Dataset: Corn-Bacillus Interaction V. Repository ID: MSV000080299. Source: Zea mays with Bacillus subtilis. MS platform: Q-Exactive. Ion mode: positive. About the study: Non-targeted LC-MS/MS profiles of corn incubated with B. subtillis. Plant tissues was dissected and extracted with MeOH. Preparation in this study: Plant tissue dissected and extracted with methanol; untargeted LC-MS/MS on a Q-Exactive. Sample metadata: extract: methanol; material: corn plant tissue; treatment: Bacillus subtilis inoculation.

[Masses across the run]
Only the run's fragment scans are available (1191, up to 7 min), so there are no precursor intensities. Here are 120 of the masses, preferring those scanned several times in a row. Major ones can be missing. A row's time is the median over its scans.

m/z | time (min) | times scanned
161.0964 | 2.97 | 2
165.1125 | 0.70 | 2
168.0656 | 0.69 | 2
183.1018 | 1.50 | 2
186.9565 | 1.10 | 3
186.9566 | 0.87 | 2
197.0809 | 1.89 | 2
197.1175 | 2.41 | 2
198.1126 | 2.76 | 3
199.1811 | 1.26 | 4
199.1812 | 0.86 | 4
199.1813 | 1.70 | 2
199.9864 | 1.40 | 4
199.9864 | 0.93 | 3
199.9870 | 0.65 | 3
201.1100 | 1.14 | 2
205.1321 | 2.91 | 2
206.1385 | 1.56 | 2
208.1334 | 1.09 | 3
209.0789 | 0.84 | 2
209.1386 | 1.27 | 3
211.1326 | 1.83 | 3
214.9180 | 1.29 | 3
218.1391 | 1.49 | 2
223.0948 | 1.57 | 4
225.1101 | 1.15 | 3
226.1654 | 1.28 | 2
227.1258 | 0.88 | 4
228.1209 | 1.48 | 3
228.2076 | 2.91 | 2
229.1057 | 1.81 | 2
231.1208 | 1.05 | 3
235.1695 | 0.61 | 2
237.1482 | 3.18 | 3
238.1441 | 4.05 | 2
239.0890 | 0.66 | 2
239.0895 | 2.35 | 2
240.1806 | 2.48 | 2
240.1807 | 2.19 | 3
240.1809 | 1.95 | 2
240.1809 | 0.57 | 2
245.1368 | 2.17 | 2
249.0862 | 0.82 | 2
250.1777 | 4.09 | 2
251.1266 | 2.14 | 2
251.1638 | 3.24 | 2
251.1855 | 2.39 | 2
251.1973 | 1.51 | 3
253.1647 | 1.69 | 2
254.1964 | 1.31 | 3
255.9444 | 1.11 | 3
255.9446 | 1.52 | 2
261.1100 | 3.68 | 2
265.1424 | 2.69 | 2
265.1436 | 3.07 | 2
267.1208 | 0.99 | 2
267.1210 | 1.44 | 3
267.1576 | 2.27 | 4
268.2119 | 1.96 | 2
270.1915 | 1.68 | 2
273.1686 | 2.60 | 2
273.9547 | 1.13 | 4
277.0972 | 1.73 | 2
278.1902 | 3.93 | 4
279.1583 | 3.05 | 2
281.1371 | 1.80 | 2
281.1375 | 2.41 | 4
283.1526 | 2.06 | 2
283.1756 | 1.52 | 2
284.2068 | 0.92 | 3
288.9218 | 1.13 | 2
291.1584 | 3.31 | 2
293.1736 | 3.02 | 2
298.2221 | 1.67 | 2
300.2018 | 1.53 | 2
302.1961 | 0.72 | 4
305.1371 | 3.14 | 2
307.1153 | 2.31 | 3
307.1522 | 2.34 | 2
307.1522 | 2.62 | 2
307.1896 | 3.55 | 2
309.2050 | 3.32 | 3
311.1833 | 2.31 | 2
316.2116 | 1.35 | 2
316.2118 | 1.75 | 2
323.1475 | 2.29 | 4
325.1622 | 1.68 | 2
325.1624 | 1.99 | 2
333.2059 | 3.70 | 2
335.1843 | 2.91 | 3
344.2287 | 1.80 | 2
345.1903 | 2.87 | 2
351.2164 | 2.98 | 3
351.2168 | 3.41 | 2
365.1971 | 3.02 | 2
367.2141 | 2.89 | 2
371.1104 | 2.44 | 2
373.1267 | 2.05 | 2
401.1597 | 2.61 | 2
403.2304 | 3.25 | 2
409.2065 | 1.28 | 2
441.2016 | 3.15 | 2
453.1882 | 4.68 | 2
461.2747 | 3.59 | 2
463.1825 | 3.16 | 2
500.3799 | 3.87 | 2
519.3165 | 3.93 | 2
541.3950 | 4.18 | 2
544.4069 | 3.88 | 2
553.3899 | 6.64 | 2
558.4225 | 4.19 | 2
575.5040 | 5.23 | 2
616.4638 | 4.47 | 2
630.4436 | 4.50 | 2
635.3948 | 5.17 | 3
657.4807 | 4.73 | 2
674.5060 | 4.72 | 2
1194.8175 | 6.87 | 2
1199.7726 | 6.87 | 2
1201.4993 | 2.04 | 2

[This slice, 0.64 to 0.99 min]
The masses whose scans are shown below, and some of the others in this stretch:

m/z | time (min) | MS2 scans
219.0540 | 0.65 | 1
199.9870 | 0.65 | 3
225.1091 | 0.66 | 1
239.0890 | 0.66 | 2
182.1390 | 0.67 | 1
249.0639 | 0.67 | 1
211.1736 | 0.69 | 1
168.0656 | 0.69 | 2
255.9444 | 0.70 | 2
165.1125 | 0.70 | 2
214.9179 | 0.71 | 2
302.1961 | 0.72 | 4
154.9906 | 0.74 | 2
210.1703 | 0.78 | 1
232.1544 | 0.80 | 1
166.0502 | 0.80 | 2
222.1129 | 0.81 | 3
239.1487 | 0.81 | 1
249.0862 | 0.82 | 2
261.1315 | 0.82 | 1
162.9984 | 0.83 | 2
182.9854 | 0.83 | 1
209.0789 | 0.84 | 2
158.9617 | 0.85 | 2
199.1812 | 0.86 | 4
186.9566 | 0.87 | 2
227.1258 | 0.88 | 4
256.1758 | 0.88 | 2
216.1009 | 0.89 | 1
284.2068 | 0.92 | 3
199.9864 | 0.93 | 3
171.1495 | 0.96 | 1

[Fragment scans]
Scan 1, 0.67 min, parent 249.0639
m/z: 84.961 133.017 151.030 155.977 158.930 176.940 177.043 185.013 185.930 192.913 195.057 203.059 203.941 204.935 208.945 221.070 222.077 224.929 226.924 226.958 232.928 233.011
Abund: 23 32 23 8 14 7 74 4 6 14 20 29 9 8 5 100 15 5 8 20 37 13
Losses from the precursor: CO to 221.070, CH2O2 to 203.059. Formula: undetermined. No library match.

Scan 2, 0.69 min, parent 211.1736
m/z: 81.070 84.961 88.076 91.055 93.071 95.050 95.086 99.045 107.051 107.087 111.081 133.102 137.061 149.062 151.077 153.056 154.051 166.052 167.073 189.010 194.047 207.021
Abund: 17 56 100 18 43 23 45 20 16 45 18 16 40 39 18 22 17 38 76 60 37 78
Formula: undetermined. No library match.

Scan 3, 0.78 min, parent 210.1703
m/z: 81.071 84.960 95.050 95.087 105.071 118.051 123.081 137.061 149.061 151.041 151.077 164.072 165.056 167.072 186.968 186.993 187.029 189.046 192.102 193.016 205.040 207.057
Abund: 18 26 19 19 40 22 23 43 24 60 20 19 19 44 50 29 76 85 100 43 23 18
Formula: undetermined. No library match.

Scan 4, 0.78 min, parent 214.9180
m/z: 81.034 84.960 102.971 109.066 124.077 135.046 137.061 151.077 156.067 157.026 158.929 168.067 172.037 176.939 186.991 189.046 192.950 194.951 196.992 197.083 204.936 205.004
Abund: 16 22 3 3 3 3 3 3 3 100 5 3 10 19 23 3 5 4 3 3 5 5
Reads as inorganic or metal-containing ion. Estimated probability 0.80.

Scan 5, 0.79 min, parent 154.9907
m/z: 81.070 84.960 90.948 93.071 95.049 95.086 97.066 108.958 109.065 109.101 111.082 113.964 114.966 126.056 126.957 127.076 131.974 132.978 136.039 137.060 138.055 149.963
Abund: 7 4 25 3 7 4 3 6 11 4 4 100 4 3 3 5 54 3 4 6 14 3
Likely iron adduct ion: FeC4H7N2O+. Estimated probability 0.92.

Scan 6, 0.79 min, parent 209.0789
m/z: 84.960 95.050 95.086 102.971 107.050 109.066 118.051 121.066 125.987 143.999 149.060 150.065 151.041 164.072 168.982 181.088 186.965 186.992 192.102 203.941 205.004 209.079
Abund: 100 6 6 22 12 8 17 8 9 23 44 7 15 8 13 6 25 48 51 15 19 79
Low-mass fragments fit 95.086 C7H11+. Formula: undetermined. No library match.

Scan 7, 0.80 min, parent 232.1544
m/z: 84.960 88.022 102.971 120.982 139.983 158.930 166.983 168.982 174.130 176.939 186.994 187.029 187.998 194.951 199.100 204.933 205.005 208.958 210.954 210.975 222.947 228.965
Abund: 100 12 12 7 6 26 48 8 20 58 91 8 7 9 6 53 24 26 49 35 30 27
Reads as inorganic or metal-containing ion. Estimated probability 0.80.

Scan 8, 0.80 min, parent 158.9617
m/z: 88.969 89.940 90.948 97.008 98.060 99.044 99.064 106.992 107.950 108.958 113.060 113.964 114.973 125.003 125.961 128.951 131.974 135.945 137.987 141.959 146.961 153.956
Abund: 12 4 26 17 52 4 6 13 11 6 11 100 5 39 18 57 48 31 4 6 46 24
Reads as salt cluster ion. Estimated probability 0.80.

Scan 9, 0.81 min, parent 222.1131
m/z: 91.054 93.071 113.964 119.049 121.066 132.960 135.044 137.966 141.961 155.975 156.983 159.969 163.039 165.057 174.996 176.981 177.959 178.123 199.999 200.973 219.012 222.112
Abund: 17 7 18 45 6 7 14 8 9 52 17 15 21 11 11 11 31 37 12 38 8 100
Ion formula C12H16NO3+; adduct and structure open.

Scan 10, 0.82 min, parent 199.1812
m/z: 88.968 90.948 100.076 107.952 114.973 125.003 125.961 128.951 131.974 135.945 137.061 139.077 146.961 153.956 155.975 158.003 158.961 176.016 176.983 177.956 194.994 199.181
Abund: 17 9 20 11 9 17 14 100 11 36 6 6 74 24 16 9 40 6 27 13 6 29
Best ion formula, uncertain: C11H23N2O+. This spectrum alone may not be enough to confirm it. Some main peaks are unassigned, so the spectrum may be mixed.

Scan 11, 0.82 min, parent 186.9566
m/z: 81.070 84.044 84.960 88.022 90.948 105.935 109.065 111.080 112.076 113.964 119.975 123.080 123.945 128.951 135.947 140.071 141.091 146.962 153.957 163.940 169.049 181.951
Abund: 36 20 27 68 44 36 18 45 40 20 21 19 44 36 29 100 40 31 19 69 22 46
Likely iron adduct ion: FeC5H4N2ONa+. Estimated probability 0.85.

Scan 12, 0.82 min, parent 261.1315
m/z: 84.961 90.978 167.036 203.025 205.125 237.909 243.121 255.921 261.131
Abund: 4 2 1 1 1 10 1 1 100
Ion formula C10H22NaO6+; adduct and structure open. This ion alone may not settle the call.

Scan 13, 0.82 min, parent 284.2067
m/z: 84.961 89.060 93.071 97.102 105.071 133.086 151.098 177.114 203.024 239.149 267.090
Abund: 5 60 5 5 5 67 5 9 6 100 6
Tentatively 3,6,9,12,15-Pentaoxaheptadecan-1-ol, CCOCCOCCOCCOCCOCCO (C12H26O6, [M+NH4]+). Estimated probability 0.53. Likely class: Organooxygen compounds.
Possible structures for C12H26O6 [M+NH4]+ (probability):
  3,6,9,12,15-Pentaoxaheptadecan-1-ol, CCOCCOCCOCCOCCOCCO 0.53
  other 0.47
Assigned peaks:
  89.060 = C4H9O2+
  93.071 = C7H9+
  97.102 = C7H13+
  133.086 = C6H13O3+
  239.149 = C10H23O6+

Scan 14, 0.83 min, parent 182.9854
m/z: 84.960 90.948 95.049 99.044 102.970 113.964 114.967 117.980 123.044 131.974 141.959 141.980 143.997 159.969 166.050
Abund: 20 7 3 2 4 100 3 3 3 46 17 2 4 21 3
Reads as inorganic or metal-containing ion. Estimated probability 0.80.

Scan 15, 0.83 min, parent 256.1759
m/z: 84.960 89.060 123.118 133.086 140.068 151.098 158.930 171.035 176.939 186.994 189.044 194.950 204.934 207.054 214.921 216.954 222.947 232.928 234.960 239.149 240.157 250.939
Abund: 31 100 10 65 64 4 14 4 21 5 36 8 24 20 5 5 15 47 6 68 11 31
Ion formula C10H26NO6+; adduct and structure open. This ion alone may not settle the call. Some main peaks are unassigned, so the spectrum may be mixed.

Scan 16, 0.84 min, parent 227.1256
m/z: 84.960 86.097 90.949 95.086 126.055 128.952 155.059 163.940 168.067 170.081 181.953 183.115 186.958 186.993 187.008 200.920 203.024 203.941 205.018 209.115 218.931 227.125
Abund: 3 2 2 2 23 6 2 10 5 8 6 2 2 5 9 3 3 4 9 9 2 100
Best ion formula, uncertain: C10H20NaO4+. A better scan would help confirm this.

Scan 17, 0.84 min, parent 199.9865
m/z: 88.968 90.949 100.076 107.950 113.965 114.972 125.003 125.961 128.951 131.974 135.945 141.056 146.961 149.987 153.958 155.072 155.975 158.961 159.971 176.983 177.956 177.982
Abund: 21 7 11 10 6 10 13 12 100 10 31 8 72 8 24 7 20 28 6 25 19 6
Reads as inorganic or metal-containing ion. Estimated probability 0.80.

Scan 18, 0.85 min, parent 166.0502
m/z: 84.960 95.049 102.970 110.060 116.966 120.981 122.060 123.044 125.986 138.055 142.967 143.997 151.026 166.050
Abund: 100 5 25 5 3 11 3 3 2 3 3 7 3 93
Likely calcium adduct ion: CaC2H12N3O3+. Estimated probability 0.59.

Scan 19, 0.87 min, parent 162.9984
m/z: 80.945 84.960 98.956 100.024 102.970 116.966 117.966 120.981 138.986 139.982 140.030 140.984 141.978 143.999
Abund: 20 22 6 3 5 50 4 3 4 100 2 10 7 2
Reads as inorganic or metal-containing ion. Estimated probability 0.80.

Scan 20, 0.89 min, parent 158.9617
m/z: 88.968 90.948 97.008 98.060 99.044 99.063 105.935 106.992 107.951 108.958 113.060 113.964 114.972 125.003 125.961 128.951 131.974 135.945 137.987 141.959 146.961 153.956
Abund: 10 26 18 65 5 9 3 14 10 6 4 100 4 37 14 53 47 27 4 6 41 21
Reads as salt cluster ion. Estimated probability 0.80.

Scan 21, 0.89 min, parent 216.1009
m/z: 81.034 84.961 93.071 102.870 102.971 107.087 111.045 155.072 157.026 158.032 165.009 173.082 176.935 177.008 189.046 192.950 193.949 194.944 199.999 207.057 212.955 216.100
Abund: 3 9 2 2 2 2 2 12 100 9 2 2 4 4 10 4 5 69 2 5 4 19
Best ion formula, uncertain: C11H15NNaO2+. This ion alone may not settle the call. Estimated probability 0.77.
Assigned peaks:
  157.026 = C8H6NaO2+
  216.100 = precursor

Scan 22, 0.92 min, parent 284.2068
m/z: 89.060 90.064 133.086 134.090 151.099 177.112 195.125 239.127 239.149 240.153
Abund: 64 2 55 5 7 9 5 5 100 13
Tentatively 3,6,9,12,15-Pentaoxaheptadecan-1-ol, CCOCCOCCOCCOCCOCCO (C12H26O6, [M+NH4]+). Estimated probability 0.55.
Possible structures for C12H26O6 [M+NH4]+ (probability):
  3,6,9,12,15-Pentaoxaheptadecan-1-ol, CCOCCOCCOCCOCCOCCO 0.55
  other 0.45
Assigned peaks:
  89.060 = C4H9O2+
  133.086 = C6H13O3+
  239.149 = C10H23O6+

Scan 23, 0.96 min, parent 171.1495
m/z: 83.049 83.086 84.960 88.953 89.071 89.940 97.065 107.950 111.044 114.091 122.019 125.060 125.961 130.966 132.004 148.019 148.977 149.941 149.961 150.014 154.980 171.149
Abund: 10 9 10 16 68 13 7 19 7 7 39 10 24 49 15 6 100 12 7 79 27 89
Best ion formula, uncertain: C9H19N2O+. A better scan would help confirm this. Some main peaks are unassigned, so the spectrum may be mixed.

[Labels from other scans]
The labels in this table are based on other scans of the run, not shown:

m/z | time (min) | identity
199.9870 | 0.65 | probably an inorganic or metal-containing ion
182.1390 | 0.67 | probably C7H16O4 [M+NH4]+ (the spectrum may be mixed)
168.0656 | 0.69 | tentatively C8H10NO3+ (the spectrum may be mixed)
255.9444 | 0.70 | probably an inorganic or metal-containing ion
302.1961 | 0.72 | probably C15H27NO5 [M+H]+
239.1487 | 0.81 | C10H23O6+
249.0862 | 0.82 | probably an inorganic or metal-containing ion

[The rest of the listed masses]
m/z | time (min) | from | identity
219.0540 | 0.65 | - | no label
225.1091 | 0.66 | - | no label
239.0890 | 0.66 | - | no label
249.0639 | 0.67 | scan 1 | no label
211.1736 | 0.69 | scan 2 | no label
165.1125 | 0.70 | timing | probably [M+H]+ of the molecule that gives 182.1390 (C7H16O4)
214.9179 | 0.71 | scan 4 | probably an inorganic or metal-containing ion
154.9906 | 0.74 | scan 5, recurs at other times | probably an iron adduct ion (perhaps background, or a peak's tail)
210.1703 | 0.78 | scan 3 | no label
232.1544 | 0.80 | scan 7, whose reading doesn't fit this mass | no label
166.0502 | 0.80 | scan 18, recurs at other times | probably a calcium adduct ion (perhaps background, or a peak's tail)
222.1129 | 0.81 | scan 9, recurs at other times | probably C12H16NO3+ (perhaps background, or a peak's tail)
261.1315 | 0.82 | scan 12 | probably C10H22NaO6+
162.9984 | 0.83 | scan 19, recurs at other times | probably an inorganic or metal-containing ion (perhaps background, or a peak's tail)
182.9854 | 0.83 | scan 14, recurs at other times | probably an inorganic or metal-containing ion (perhaps background, or a peak's tail)
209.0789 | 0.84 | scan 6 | no label
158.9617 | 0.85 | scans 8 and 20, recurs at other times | probably a salt cluster ion (perhaps background, or a peak's tail)
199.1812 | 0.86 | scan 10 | tentatively C11H23N2O+ (the spectrum may be mixed)
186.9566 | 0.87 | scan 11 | probably an iron adduct ion
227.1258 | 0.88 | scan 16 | tentatively C10H20NaO4+
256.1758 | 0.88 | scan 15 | probably C10H26NO6+ (the spectrum may be mixed)
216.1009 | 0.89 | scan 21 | tentatively C11H15NNaO2+
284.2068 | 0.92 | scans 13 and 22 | tentatively 3,6,9,12,15-Pentaoxaheptadecan-1-ol, C12H26O6 [M+NH4]+, usually a lab contaminant
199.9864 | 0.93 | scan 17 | probably an inorganic or metal-containing ion
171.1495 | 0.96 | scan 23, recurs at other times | tentatively C9H19N2O+ (the spectrum may be mixed) (perhaps background, or a peak's tail)

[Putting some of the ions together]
- At 0.67 min, 2 masses probably come from one molecule, C7H16O4: 182.1390 [M+NH4]+ and 165.1125 [M+H]+.